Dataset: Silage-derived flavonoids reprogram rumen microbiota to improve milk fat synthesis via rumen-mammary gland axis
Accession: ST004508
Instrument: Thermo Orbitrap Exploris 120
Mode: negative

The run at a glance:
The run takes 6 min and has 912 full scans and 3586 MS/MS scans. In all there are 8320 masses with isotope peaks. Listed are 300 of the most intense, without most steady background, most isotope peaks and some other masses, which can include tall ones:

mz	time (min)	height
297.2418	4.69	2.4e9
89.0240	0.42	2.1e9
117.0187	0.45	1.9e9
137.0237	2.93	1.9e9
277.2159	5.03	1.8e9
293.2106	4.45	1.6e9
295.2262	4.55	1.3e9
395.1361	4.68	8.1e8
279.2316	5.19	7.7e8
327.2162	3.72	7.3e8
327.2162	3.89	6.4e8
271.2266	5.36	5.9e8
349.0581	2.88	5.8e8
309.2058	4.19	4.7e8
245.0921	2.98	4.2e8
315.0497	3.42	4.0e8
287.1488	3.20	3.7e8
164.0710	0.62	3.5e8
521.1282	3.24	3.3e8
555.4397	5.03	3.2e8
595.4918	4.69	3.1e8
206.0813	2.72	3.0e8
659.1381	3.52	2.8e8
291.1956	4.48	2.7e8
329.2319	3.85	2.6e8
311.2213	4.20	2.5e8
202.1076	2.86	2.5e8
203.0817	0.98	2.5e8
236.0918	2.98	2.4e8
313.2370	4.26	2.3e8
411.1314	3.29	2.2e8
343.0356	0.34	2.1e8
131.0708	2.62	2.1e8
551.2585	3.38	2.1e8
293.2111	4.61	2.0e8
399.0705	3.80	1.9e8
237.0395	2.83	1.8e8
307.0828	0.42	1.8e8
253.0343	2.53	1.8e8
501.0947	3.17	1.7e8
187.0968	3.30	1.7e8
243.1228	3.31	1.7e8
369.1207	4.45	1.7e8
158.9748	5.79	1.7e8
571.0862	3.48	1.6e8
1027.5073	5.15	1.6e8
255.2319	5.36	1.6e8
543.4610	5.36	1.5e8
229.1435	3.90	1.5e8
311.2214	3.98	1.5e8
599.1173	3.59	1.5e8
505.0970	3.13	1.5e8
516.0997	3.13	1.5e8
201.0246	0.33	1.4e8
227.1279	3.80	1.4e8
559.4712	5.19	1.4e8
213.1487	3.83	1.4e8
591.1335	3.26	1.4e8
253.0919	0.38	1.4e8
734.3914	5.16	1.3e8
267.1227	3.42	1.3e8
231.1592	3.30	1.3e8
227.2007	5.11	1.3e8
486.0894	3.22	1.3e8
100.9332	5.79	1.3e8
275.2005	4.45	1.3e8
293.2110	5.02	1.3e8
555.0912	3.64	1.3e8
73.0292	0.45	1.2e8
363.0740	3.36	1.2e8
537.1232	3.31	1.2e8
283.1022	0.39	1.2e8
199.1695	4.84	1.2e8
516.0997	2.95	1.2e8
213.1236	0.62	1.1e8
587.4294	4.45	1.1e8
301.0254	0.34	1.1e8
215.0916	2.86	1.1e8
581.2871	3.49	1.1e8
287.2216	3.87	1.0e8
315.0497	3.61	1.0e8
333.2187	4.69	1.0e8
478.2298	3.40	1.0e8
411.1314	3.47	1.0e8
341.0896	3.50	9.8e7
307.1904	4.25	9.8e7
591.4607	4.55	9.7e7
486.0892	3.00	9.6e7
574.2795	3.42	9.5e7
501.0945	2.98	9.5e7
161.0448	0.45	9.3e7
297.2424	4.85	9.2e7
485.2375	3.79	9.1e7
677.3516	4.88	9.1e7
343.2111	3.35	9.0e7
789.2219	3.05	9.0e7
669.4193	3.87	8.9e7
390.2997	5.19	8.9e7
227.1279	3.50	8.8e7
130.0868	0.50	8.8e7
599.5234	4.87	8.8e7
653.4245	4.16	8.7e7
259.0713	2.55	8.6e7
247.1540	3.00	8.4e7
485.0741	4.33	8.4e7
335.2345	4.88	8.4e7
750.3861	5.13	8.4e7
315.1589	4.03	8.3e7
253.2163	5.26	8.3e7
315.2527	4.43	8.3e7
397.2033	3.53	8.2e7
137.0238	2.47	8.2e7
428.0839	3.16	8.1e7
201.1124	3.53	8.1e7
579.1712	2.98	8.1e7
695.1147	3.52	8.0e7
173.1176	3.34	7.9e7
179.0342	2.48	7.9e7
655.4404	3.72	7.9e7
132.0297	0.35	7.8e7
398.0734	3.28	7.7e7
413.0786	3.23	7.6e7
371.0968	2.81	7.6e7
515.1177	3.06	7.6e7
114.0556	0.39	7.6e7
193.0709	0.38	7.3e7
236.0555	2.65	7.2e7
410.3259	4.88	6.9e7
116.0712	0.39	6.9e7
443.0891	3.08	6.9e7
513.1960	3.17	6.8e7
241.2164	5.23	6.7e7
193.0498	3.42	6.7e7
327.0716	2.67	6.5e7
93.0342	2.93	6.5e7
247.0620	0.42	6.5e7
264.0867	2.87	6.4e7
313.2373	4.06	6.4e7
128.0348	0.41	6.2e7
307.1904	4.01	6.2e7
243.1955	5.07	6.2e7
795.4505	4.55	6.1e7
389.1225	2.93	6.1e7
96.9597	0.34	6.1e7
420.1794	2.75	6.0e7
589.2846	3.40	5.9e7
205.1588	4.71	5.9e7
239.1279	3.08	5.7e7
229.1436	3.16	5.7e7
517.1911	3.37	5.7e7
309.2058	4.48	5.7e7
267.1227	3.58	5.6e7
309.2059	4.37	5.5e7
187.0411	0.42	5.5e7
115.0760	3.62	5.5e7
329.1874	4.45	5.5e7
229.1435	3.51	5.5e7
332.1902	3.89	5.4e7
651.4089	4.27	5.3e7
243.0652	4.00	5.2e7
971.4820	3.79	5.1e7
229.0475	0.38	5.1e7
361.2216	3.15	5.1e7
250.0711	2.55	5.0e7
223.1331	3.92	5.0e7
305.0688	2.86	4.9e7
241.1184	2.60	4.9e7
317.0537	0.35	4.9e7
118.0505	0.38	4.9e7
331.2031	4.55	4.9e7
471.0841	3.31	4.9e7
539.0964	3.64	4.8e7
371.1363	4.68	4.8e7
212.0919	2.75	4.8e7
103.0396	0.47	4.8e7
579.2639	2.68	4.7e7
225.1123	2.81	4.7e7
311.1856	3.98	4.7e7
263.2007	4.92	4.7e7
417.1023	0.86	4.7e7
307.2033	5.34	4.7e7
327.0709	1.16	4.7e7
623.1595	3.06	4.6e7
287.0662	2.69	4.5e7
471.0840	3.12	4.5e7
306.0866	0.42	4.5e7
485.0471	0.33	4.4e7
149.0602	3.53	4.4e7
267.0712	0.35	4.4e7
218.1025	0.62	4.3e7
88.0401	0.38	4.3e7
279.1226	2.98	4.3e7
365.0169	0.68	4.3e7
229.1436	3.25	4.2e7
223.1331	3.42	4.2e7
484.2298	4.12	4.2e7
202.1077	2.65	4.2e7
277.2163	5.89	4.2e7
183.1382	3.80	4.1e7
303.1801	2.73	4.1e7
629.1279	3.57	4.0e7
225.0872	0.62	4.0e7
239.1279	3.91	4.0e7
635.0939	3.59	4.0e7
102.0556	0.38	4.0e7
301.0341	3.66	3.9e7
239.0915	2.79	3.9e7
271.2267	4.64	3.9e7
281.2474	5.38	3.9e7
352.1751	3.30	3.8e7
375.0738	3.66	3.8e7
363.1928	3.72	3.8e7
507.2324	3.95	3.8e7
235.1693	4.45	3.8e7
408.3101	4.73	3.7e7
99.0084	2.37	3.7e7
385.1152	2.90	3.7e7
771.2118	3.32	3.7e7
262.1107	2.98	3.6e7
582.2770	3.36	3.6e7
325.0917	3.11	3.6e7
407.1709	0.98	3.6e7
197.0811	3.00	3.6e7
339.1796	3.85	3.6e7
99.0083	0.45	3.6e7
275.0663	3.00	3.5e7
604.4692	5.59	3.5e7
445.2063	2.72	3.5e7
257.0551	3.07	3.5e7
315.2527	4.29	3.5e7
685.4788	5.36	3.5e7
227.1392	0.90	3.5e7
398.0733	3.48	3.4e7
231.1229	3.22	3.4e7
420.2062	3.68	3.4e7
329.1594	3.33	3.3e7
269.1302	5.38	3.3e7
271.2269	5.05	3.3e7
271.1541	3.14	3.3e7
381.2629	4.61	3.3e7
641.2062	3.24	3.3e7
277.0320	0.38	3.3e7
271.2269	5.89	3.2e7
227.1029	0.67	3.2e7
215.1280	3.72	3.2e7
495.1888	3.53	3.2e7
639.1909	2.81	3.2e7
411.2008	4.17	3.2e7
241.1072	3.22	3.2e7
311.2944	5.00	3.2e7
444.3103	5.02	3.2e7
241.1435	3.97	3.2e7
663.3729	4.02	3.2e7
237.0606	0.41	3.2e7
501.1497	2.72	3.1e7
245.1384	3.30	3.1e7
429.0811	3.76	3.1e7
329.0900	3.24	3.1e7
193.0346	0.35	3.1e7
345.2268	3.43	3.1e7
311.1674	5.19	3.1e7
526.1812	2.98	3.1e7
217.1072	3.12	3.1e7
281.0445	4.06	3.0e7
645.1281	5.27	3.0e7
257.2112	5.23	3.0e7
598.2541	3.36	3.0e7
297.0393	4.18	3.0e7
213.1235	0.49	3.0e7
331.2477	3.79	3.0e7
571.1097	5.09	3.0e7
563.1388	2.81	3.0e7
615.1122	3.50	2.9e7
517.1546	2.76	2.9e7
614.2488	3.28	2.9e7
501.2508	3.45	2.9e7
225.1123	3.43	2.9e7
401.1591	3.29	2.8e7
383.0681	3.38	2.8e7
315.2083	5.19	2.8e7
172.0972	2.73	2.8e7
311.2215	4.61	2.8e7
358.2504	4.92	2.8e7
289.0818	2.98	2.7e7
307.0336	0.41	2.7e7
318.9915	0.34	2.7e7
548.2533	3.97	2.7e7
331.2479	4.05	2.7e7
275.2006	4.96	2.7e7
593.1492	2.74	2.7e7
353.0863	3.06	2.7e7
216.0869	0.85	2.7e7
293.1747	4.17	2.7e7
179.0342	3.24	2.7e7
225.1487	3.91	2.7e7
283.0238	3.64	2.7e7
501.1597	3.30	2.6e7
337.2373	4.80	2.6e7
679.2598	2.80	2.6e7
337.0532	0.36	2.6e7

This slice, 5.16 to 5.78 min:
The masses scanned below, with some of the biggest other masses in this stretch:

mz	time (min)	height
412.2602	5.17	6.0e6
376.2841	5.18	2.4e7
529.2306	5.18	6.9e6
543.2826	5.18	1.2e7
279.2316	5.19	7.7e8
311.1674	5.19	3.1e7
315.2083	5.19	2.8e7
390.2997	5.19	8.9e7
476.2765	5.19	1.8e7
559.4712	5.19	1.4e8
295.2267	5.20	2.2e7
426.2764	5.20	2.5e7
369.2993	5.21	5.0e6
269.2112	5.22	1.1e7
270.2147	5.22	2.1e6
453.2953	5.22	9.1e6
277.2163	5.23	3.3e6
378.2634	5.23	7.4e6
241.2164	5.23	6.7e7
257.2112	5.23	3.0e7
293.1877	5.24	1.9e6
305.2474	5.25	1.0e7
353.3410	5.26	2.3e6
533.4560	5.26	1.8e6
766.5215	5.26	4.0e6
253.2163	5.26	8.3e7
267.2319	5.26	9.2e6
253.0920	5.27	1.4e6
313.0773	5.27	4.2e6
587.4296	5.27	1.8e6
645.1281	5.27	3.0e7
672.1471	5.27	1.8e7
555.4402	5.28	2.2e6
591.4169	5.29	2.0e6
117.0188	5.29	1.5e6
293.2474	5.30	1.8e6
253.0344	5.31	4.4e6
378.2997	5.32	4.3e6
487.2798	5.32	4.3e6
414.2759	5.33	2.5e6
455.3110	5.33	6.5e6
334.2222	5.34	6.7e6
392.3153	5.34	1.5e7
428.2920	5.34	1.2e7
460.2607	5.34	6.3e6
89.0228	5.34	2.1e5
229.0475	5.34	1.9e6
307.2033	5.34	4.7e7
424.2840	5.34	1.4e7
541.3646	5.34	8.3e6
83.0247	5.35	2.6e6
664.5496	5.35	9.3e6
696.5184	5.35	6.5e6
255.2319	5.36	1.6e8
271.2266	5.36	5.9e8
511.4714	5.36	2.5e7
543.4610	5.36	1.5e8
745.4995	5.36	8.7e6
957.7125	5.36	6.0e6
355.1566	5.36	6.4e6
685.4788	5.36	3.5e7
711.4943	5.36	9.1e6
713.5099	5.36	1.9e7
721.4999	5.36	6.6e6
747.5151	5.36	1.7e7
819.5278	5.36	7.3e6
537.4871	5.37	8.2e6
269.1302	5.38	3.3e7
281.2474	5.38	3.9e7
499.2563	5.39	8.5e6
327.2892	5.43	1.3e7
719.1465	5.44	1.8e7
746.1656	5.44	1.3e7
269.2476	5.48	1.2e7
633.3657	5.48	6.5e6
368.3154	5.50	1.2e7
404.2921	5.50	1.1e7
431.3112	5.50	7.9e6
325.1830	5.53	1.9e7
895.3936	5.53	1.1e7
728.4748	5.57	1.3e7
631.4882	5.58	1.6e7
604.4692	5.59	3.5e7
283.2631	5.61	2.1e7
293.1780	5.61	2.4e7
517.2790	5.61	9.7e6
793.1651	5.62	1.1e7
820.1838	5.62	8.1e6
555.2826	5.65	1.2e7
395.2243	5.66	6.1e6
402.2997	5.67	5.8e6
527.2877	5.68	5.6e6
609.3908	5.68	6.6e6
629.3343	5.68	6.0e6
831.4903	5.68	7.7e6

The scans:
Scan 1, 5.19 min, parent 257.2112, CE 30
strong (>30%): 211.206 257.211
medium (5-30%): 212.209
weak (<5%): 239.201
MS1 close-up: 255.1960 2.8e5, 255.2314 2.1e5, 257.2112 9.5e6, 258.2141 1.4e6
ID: The ion is C15H29O3-.
Peaks:
  m/z 257.211 C15H29O3- (precursor)
  m/z 211.206 C14H27O- (loss of CH2O2)

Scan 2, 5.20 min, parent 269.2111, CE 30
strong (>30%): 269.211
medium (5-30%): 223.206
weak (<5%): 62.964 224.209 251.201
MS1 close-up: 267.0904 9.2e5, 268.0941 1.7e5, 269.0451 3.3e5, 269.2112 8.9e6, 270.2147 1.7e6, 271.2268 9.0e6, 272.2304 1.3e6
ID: The ion is C16H29O3-.
Peaks:
  m/z 269.211 C16H29O3- (precursor)
  m/z 223.206 C15H27O- (loss of CH2O2)

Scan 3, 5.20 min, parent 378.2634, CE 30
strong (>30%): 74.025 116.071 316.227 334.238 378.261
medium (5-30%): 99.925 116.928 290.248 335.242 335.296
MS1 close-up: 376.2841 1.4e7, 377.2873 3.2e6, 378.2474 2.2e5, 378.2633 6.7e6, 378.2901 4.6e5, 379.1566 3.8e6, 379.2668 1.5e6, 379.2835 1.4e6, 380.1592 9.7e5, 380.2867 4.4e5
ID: A weak lead: FA 18:3 amide of threonine, C22H37NO4, [M-H]-.
Peaks:
  m/z 378.261 C22H36NO4- (precursor)
  m/z 334.238 C20H32NO3- (loss of C2H4O)
  m/z 316.227 C20H30NO2- (loss of C2H6O2)
  m/z 290.248 C19H32NO- (loss of C3H4O3)
  m/z 116.071 C5H10NO2-
  m/z 74.025 C2H4NO2-

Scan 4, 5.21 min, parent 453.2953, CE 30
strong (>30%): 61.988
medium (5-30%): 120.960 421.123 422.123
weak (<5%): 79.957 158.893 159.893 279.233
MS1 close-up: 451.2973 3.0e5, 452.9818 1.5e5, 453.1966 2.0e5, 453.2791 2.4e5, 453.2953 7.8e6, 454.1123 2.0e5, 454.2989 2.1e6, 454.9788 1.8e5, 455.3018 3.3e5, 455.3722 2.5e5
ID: Ranked ion formulas (unconfirmed): C24H41N2O6- 0.38. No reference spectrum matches.

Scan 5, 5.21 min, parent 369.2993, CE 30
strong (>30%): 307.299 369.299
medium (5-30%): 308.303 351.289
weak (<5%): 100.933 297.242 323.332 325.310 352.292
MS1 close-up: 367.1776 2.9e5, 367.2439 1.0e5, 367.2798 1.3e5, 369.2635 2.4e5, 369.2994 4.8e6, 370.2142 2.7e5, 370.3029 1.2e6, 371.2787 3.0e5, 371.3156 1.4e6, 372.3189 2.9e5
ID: Likely Docosanedioate, O=C(O)CCCCCCCCCCCCCCCCCCCCC(=O)O or a close isomer (C22H42O4, [M-H]-).
Peaks:
  m/z 369.299 C22H41O4- (precursor)
  m/z 351.289 C22H39O3- (loss of H2O)
  m/z 307.299 C21H39O- (loss of CH2O3)

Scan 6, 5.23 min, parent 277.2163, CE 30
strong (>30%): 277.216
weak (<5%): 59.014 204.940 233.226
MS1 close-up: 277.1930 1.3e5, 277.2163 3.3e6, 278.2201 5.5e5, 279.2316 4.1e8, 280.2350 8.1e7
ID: The ion is C18H29O2-. Possibly formed in the source.
Peaks:
  m/z 277.216 C18H29O2- (precursor)
  m/z 233.226 C17H29- (loss of CO2)
  m/z 59.014 C2H3O2-

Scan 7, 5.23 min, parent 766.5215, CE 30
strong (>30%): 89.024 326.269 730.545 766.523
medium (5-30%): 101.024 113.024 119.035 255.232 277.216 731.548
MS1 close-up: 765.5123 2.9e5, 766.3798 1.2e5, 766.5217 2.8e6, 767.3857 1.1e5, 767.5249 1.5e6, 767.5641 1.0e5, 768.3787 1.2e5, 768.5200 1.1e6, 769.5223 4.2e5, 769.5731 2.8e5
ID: C40H77ClNO10-; most likely C40H77NO10 as [M+Cl]-. No structure assigned. Class: Sphingolipids.
Peaks:
  m/z 766.523 C40H77ClNO10- (precursor)
  m/z 730.545 C40H76NO10- (loss of HCl)
  m/z 326.269 C19H36NO3-
  m/z 277.216 C18H29O2-
  m/z 255.232 C16H31O2-
  m/z 119.035 C4H7O4-
  m/z 113.024 C5H5O3-
  m/z 101.024 C4H5O3-
  m/z 89.024 C3H5O3-

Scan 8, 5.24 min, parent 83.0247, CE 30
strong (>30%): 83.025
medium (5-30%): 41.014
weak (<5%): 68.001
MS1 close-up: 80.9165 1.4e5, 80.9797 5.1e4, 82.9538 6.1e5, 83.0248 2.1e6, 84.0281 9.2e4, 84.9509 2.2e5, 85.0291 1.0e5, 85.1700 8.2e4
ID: C3H3N2O-; most likely C3H4N2O as [M-H]-. No structure assigned.
Possible structures for C3H4N2O [M-H]- (probability):
  N-cyanoacetamide, CC(=O)NC#N, p=39%
  other, p=61%
Peaks:
  m/z 83.025 C3H3N2O- (precursor)
  m/z 68.001 C2N2O-•

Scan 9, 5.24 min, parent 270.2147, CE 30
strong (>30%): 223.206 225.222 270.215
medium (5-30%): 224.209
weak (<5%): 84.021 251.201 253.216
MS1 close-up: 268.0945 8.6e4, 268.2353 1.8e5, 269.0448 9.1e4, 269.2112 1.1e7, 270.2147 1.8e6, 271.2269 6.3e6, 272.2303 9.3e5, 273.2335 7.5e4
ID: The ion is C16H29O3-. The selected precursor is its M+1 isotope peak.

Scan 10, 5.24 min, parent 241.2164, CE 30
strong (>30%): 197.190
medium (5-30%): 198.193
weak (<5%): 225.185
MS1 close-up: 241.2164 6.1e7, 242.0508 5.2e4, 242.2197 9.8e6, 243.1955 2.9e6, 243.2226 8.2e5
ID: C15H29O2-; most likely C15H30O2 as [M-H]-. No structure assigned.
Possible structures for C15H30O2 [M-H]- (probability):
  3-hydroxypentadecan-2-one, CCCCCCCCCCCCC(O)C(C)=O, p=13%
  2-hydroxypentadecan-4-one, CCCCCCCCCCCC(=O)CC(C)O, p=3%
  other, p=84%
Peaks:
  m/z 197.190 C13H25O- (loss of C2H4O)

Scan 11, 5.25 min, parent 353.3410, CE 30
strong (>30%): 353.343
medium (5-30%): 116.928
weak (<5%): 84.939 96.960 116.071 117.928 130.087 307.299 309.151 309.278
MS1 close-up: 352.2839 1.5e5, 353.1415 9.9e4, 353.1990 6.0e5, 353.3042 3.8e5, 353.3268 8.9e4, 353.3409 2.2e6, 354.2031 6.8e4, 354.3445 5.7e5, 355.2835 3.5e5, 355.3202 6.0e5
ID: Tentative composition C23H45O2-.

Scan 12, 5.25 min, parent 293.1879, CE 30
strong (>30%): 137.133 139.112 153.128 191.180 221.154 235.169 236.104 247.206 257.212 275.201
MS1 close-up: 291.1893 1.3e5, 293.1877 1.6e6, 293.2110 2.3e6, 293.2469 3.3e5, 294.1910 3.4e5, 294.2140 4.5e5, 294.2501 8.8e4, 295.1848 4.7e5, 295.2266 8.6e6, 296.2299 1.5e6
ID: The ion is C15H30ClO3-. Another ion of the same compound would help confirm this. The spectrum may be mixed.

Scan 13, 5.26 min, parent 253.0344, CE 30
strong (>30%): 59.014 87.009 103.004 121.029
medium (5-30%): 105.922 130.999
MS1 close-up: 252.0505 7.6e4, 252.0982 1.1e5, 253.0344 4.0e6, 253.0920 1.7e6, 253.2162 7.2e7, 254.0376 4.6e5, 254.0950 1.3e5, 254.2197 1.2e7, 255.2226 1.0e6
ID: The ion is C11H9O7-. Class: Benzene and substituted derivatives.
Peaks:
  m/z 130.999 C4H3O5-
  m/z 121.029 C7H5O2-
  m/z 103.004 C3H3O4-
  m/z 87.009 C3H3O3-
  m/z 59.014 C2H3O2-

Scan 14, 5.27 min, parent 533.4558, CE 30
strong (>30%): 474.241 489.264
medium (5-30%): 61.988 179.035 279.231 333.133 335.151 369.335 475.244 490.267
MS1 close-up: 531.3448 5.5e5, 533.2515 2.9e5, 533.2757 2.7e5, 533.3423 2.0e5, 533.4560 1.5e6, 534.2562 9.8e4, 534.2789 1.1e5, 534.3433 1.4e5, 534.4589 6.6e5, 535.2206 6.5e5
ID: Formula: undetermined. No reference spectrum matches.

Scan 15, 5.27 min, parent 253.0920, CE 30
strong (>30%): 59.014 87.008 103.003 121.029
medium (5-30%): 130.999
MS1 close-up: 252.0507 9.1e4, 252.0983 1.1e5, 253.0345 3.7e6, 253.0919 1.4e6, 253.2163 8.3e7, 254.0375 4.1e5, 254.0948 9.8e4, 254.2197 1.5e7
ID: The ion is C9H17O8-.
Peaks:
  m/z 130.999 C4H3O5-
  m/z 121.029 C7H5O2-
  m/z 103.003 C3H3O4-
  m/z 87.008 C3H3O3-
  m/z 59.014 C2H3O2-

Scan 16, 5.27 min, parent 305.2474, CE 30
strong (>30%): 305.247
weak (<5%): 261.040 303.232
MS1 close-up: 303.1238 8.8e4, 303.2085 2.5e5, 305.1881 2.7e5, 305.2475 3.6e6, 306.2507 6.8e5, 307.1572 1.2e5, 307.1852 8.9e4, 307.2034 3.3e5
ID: The ion is C20H33O2-.

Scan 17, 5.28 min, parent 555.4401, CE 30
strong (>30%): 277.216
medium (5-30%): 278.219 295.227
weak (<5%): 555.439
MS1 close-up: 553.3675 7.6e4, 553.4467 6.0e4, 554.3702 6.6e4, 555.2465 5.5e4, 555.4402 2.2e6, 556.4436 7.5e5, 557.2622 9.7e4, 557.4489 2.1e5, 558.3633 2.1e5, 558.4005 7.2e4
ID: The ion is C36H59O4-. Class: Fatty Acyls.
Peaks:
  m/z 555.439 C36H59O4- (precursor)
  m/z 295.227 C18H31O3-
  m/z 277.216 C18H29O2-

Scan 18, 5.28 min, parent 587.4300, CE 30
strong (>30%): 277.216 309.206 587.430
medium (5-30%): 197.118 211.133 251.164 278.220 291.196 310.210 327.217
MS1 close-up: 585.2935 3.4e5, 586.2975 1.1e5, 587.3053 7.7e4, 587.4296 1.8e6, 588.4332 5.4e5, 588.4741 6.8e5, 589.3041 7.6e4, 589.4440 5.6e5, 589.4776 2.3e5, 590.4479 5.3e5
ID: Tentative composition C36H59O6-.
Peaks:
  m/z 587.430 C36H59O6- (precursor)
  m/z 327.217 C18H31O5-
  m/z 309.206 C18H29O4-
  m/z 291.196 C18H27O3-
  m/z 277.216 C18H29O2-
  m/z 251.164 C15H23O3-
  m/z 211.133 C12H19O3-
  m/z 197.118 C11H17O3-

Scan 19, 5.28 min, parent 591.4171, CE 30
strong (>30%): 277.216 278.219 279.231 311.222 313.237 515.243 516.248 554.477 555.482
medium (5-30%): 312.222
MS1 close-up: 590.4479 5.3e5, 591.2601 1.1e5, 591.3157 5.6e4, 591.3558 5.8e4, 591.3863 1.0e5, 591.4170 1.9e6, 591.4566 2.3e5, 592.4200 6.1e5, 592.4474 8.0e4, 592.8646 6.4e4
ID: Tentative composition C36H60ClO4-. Another ion of the same compound would help confirm this.
Peaks:
  m/z 313.237 C18H33O4-
  m/z 311.222 C18H31O4-
  m/z 279.231 C18H31O2-
  m/z 277.216 C18H29O2-

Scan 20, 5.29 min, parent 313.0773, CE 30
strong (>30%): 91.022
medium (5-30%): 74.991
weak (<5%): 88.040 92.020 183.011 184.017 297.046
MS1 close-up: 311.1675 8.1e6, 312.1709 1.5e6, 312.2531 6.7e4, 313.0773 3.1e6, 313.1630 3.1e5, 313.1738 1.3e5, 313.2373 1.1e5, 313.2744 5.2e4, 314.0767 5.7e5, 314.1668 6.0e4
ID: Ranked ion formulas (unconfirmed): C11H21O6S2- 0.43. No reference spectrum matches.

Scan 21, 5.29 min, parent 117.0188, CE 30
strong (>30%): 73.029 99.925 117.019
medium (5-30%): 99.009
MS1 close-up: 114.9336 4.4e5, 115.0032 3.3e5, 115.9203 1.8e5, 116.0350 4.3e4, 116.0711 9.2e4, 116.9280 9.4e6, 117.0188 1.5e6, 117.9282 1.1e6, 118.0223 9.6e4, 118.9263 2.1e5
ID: C4H5O4-; most likely C4H6O4 as [M-H]-. No structure assigned.
Possible structures for C4H6O4 [M-H]- (probability):
  Succinic acid, O=C(O)CCC(=O)O, p=38%
  other, p=62%
Peaks:
  m/z 117.019 C4H5O4- (precursor)
  m/z 99.009 C4H3O3- (loss of H2O)
  m/z 73.029 C3H5O2- (loss of CO2)

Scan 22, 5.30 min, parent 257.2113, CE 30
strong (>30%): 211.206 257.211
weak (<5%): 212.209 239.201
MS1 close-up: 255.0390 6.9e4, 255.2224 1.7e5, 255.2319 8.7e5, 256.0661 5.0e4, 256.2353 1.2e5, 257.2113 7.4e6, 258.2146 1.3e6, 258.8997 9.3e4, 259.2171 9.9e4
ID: The ion is C15H29O3-. Class: Fatty Acyls.
Peaks:
  m/z 257.211 C15H29O3- (precursor)
  m/z 211.206 C14H27O- (loss of CH2O2)

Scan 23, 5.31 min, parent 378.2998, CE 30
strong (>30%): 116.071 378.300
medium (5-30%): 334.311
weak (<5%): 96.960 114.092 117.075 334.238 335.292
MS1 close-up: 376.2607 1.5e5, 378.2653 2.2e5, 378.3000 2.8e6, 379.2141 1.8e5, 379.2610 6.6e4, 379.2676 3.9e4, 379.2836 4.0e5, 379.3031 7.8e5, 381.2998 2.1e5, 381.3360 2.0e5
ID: The ion is C23H40NO3-.
Peaks:
  m/z 378.300 C23H40NO3- (precursor)
  m/z 334.311 C22H40NO- (loss of CO2)
  m/z 116.071 C5H10NO2-

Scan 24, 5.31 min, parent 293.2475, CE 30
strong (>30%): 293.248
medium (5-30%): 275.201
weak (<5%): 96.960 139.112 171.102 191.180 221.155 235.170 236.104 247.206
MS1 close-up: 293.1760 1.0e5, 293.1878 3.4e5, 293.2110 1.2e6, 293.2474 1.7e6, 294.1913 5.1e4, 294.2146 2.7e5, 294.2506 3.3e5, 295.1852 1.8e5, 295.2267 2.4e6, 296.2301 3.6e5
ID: Tentative composition C19H33O2-.
Peaks:
  m/z 293.248 C19H33O2- (precursor)
  m/z 247.206 C17H27O- (loss of C2H6O)
  m/z 235.170 C15H23O2- (loss of C4H10)
  m/z 221.155 C14H21O2- (loss of C5H12)
  m/z 191.180 C14H23-
  m/z 139.112 C9H15O-

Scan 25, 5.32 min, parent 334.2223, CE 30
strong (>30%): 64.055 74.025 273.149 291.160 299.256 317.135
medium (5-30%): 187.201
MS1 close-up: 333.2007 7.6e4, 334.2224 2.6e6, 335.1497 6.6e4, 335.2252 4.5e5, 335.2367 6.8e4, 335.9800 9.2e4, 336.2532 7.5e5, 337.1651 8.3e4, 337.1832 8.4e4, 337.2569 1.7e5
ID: Tentative composition C16H32NO6-. A better scan would help confirm this. Much of the strong signal is not assigned to this ion.

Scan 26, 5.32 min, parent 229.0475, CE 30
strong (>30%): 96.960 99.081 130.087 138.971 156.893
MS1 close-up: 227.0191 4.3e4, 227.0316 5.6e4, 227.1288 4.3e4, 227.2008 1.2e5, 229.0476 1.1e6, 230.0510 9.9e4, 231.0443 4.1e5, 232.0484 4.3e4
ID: Reads as inorganic or metal-containing ion.

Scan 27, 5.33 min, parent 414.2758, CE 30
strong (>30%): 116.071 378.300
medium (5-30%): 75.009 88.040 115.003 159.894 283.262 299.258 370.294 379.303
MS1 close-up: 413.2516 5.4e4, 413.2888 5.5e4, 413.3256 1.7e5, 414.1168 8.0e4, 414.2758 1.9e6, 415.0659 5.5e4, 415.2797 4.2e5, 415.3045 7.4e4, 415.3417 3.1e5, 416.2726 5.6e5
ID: Mass differences fit HCl to 378.300. Low-mass fragments fit 116.071 C5H10NO2-, 115.003 C4H3O4-, 88.040 C3H6NO2-, 75.009 C2H3O3-. Ranked ion formulas (unconfirmed): C23H41ClNO3- 0.12. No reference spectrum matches.

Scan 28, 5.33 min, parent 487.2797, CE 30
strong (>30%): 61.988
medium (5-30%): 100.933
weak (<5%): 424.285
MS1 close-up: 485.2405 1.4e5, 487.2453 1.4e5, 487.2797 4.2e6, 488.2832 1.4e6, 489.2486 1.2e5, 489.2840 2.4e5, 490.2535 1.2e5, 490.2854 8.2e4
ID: Ranked ion formulas (unconfirmed): C27H39N2O6- 0.83. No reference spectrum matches.

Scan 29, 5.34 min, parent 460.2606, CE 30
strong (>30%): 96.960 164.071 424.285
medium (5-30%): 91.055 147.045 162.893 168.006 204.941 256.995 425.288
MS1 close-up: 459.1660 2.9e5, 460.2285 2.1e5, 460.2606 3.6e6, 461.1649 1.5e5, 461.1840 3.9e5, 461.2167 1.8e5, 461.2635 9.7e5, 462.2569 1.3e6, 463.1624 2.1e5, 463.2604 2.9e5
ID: C27H39ClNO3-; most likely C27H39NO3 as [M+Cl]-. No structure assigned.
Peaks:
  m/z 424.285 C27H38NO3- (loss of HCl)
  m/z 164.071 C9H10NO2-
  m/z 147.045 C9H7O2-
  m/z 91.055 C7H7-

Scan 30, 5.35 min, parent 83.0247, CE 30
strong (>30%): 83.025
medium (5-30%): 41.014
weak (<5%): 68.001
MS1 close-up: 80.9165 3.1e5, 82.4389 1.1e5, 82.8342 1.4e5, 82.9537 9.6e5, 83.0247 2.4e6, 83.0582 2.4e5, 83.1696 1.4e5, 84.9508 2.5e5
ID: C3H3N2O-; most likely C3H4N2O as [M-H]-. No structure assigned.
Possible structures for C3H4N2O [M-H]- (probability):
  N-cyanoacetamide, CC(=O)NC#N, p=43%
  other, p=57%
Peaks:
  m/z 83.025 C3H3N2O- (precursor)
  m/z 68.001 C2N2O-•

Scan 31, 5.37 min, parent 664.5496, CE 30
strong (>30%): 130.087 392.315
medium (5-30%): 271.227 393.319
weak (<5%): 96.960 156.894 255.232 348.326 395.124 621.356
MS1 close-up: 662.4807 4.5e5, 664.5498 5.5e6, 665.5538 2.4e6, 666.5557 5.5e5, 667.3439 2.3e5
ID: Tentative composition C40H74NO6-.
Peaks:
  m/z 392.315 C24H42NO3-
  m/z 271.227 C16H31O3-
  m/z 130.087 C6H12NO2-

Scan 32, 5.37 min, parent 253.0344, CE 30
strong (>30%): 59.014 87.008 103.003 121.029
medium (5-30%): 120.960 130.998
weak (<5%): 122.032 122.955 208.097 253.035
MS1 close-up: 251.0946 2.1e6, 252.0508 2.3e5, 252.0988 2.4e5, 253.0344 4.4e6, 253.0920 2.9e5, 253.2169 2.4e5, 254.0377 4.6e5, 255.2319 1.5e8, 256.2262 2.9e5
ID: The ion is C11H9O7-. Class: Benzene and substituted derivatives.
Peaks:
  m/z 253.035 C11H9O7- (precursor)
  m/z 130.998 C4H3O5-
  m/z 121.029 C7H5O2-
  m/z 103.003 C3H3O4-
  m/z 87.008 C3H3O3-
  m/z 59.014 C2H3O2-

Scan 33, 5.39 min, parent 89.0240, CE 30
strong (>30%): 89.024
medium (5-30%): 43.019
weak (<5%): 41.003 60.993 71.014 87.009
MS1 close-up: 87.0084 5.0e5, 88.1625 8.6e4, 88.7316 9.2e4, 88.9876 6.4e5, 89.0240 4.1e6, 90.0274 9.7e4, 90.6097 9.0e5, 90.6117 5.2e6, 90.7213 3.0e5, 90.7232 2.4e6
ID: The ion is C3H5O3-.
Peaks:
  m/z 89.024 C3H5O3- (precursor)
  m/z 71.014 C3H3O2- (loss of H2O)
  m/z 60.993 CHO3- (loss of C2H4)
  m/z 43.019 C2H3O- (loss of CH2O2)
  m/z 41.003 C2HO- (loss of CH4O2)

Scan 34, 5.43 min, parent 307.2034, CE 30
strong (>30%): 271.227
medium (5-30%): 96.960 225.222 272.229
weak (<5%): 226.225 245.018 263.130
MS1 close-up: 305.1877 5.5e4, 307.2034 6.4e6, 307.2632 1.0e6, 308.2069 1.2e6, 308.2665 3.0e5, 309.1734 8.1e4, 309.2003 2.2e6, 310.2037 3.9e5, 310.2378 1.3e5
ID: Tentatively hydroxyhexadecanoate, CCCCCCCCCCCCCCC(O)C(=O)O or a related isomer (C16H32O3, [M+Cl]-).
Possible structures for C16H32O3 [M+Cl]- (probability):
  hydroxyhexadecanoate, CCCCCCCCCCCCCCC(O)C(=O)O, p=28%
  7-hydroxyhexadecanoic acid, CCCCCCCCCC(O)CCCCCC(=O)O, p=9%
  16-hydroxypalmitic acid, O=C(O)CCCCCCCCCCCCCCCO, p=9%
  other, p=54%
Peaks:
  m/z 271.227 C16H31O3- (loss of HCl)
  m/z 225.222 C15H29O- (loss of CH3ClO2)

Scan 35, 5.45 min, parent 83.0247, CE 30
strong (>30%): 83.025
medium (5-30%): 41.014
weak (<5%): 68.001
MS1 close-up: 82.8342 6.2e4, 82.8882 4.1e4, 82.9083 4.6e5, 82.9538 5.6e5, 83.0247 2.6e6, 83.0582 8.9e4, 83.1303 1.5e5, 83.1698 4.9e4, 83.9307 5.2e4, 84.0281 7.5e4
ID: C3H3N2O-; most likely C3H4N2O as [M-H]-. No structure assigned.
Possible structures for C3H4N2O [M-H]- (probability):
  N-cyanoacetamide, CC(=O)NC#N, p=43%
  other, p=57%
Peaks:
  m/z 83.025 C3H3N2O- (precursor)
  m/z 68.001 C2N2O-•

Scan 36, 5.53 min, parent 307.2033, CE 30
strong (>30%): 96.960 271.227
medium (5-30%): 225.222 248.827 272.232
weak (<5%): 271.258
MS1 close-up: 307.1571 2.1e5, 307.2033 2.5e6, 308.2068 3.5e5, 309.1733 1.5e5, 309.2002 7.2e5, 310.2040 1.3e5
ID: C16H32ClO3-; most likely C16H32O3 as [M+Cl]-. No structure assigned.
Possible structures for C16H32O3 [M+Cl]- (probability):
  16-hydroxypalmitic acid, O=C(O)CCCCCCCCCCCCCCCO, p=22%
  hydroxyhexadecanoate, CCCCCCCCCCCCCCC(O)C(=O)O, p=14%
  7-hydroxyhexadecanoic acid, CCCCCCCCCC(O)CCCCCC(=O)O, p=8%
  9-hydroxyhexadecanoic acid, CCCCCCCC(O)CCCCCCCC(=O)O, p=7%
  other, p=49%
Peaks:
  m/z 271.227 C16H31O3- (loss of HCl)
  m/z 225.222 C15H29O- (loss of CH3ClO2)

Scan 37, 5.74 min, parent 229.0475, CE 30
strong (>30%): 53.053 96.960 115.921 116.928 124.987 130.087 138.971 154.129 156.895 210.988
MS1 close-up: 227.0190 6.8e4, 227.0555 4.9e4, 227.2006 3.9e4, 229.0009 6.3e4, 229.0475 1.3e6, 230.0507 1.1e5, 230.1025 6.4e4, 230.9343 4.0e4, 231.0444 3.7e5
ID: Reads as inorganic or metal-containing ion.

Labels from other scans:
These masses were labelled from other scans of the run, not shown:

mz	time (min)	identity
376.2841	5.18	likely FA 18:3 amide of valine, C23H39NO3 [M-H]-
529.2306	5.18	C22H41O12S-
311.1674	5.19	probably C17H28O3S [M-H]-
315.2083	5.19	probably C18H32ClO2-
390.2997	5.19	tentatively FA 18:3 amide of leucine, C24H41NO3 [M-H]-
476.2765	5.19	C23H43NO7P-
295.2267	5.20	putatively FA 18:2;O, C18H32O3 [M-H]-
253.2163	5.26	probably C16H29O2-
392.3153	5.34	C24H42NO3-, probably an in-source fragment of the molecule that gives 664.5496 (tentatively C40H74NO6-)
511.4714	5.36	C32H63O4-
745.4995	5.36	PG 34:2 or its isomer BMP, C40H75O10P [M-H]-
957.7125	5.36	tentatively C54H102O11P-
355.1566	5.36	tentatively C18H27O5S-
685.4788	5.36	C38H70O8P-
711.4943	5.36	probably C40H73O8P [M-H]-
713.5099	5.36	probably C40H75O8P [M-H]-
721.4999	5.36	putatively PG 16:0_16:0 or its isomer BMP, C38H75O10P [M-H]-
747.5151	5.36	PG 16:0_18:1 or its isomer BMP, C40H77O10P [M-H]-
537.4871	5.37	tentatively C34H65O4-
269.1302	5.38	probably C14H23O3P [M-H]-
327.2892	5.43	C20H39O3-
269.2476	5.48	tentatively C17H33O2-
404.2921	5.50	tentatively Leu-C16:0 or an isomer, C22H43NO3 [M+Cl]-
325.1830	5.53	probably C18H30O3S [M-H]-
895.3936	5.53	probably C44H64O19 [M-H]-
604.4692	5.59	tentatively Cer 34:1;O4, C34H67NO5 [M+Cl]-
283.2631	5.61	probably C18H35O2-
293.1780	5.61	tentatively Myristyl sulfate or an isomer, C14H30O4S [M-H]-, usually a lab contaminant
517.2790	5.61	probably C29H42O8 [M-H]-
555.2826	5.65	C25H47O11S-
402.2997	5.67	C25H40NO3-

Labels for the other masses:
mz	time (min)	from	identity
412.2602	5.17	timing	probably [M+Cl]- of the molecule that gives 376.2841 (likely FA 18:3 amide of valine)
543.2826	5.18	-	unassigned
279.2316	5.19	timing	probably [M-H]- of the molecule that gives 315.2083 (C18H32O2)
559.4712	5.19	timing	probably [2M-H]- of the molecule that gives 315.2083 (C18H32O2)
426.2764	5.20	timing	probably [M+Cl]- of the molecule that gives 390.2997 (tentatively FA 18:3 amide of leucine)
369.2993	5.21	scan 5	likely Docosanedioate or an isomer, C22H42O4 [M-H]-
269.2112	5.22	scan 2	C16H29O3-
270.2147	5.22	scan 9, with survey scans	probably an isotope peak of 269.2112
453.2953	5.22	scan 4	unassigned
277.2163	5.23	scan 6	C18H29O2-
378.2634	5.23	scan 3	tentatively FA 18:3 amide of threonine, C22H37NO4 [M-H]-
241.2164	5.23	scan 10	probably C15H30O2 [M-H]-
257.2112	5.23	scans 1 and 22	C15H29O3-
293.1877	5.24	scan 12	probably C15H30ClO3- (the spectrum may be mixed)
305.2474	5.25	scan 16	probably C20H33O2-
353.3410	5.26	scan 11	tentatively C23H45O2-
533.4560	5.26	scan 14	unassigned
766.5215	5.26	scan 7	probably C40H77NO10 [M+Cl]-
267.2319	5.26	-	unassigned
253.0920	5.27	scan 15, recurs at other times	C9H17O8- (perhaps background, or a peak's tail)
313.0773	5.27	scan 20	unassigned
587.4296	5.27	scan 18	tentatively C36H59O6-
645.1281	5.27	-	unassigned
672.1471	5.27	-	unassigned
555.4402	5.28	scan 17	C36H59O4-
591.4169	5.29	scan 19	tentatively C36H60ClO4-
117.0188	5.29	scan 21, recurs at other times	probably C4H6O4 [M-H]- (perhaps background, or a peak's tail)
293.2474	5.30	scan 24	tentatively C19H33O2-
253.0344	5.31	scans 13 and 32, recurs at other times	C11H9O7- (perhaps background, or a peak's tail)
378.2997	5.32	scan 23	C23H40NO3-
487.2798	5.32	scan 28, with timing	probably [M+NO3]- of the molecule that gives 460.2607 (C27H39NO3)
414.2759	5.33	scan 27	unassigned
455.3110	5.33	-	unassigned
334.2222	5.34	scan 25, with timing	probably [M+NO3]- of the molecule that gives 307.2033 (tentatively hydroxyhexadecanoate or an isomer)
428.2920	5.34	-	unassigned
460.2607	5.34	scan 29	probably C27H39NO3 [M+Cl]-
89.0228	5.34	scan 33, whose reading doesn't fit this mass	unassigned
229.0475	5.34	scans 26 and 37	probably an inorganic or metal-containing ion
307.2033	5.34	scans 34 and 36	tentatively hydroxyhexadecanoate or an isomer, C16H32O3 [M+Cl]-
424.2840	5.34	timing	probably [M-H]- of the molecule that gives 460.2607 (C27H39NO3)
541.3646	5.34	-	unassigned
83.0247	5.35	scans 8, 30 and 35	probably C3H4N2O [M-H]-
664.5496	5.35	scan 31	tentatively C40H74NO6-
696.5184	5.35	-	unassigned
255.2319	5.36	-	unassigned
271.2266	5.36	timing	probably [M-H]- of the molecule that gives 307.2033 (tentatively hydroxyhexadecanoate or an isomer)
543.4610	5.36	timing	probably [2M-H]- of the molecule that gives 307.2033 (tentatively hydroxyhexadecanoate or an isomer)
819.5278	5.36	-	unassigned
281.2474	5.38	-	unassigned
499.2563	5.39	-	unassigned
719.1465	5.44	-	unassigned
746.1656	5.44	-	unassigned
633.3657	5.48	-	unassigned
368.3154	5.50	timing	probably [M-H]- of the molecule that gives 404.2921 (tentatively Leu-C16:0 or an isomer)
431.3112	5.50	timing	probably [M+NO3]- of the molecule that gives 404.2921 (tentatively Leu-C16:0 or an isomer)
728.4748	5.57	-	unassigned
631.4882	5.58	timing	probably [M+NO3]- of the molecule that gives 604.4692 (tentatively Cer 34:1;O4)
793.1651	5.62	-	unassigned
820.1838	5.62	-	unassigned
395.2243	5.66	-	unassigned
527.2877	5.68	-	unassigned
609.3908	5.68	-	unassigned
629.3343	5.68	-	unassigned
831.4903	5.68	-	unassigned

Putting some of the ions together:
- At 5.18 min, 2 masses probably come from one molecule, likely FA 18:3 amide of valine (C23H39NO3): 376.2841 [M-H]- and 412.2602 [M+Cl]-.
- At 5.19 min, 2 masses probably come from one molecule, tentatively FA 18:3 amide of leucine (C24H41NO3): 390.2997 [M-H]- and 426.2764 [M+Cl]-.
- At 5.19 min, 3 masses probably come from one molecule, C18H32O2: 315.2083 [M+Cl]-, 279.2316 [M-H]- and 559.4712 [2M-H]-.
- At 5.34 min, 3 masses probably come from one molecule, C27H39NO3: 460.2607 [M+Cl]-, 424.2840 [M-H]- and 487.2798 [M+NO3]-.
- At 5.34 min, 4 masses probably come from one molecule, tentatively hydroxyhexadecanoate or an isomer (C16H32O3): 307.2033 [M+Cl]-, 271.2266 [M-H]-, 334.2222 [M+NO3]- and 543.4610 [2M-H]-.
- At 5.50 min, 3 masses probably come from one molecule, tentatively Leu-C16:0 or an isomer (C22H43NO3): 404.2921 [M+Cl]-, 368.3154 [M-H]- and 431.3112 [M+NO3]-.
- At 5.59 min, 2 masses probably come from one molecule, tentatively Cer 34:1;O4 (C34H67NO5): 604.4692 [M+Cl]- and 631.4882 [M+NO3]-.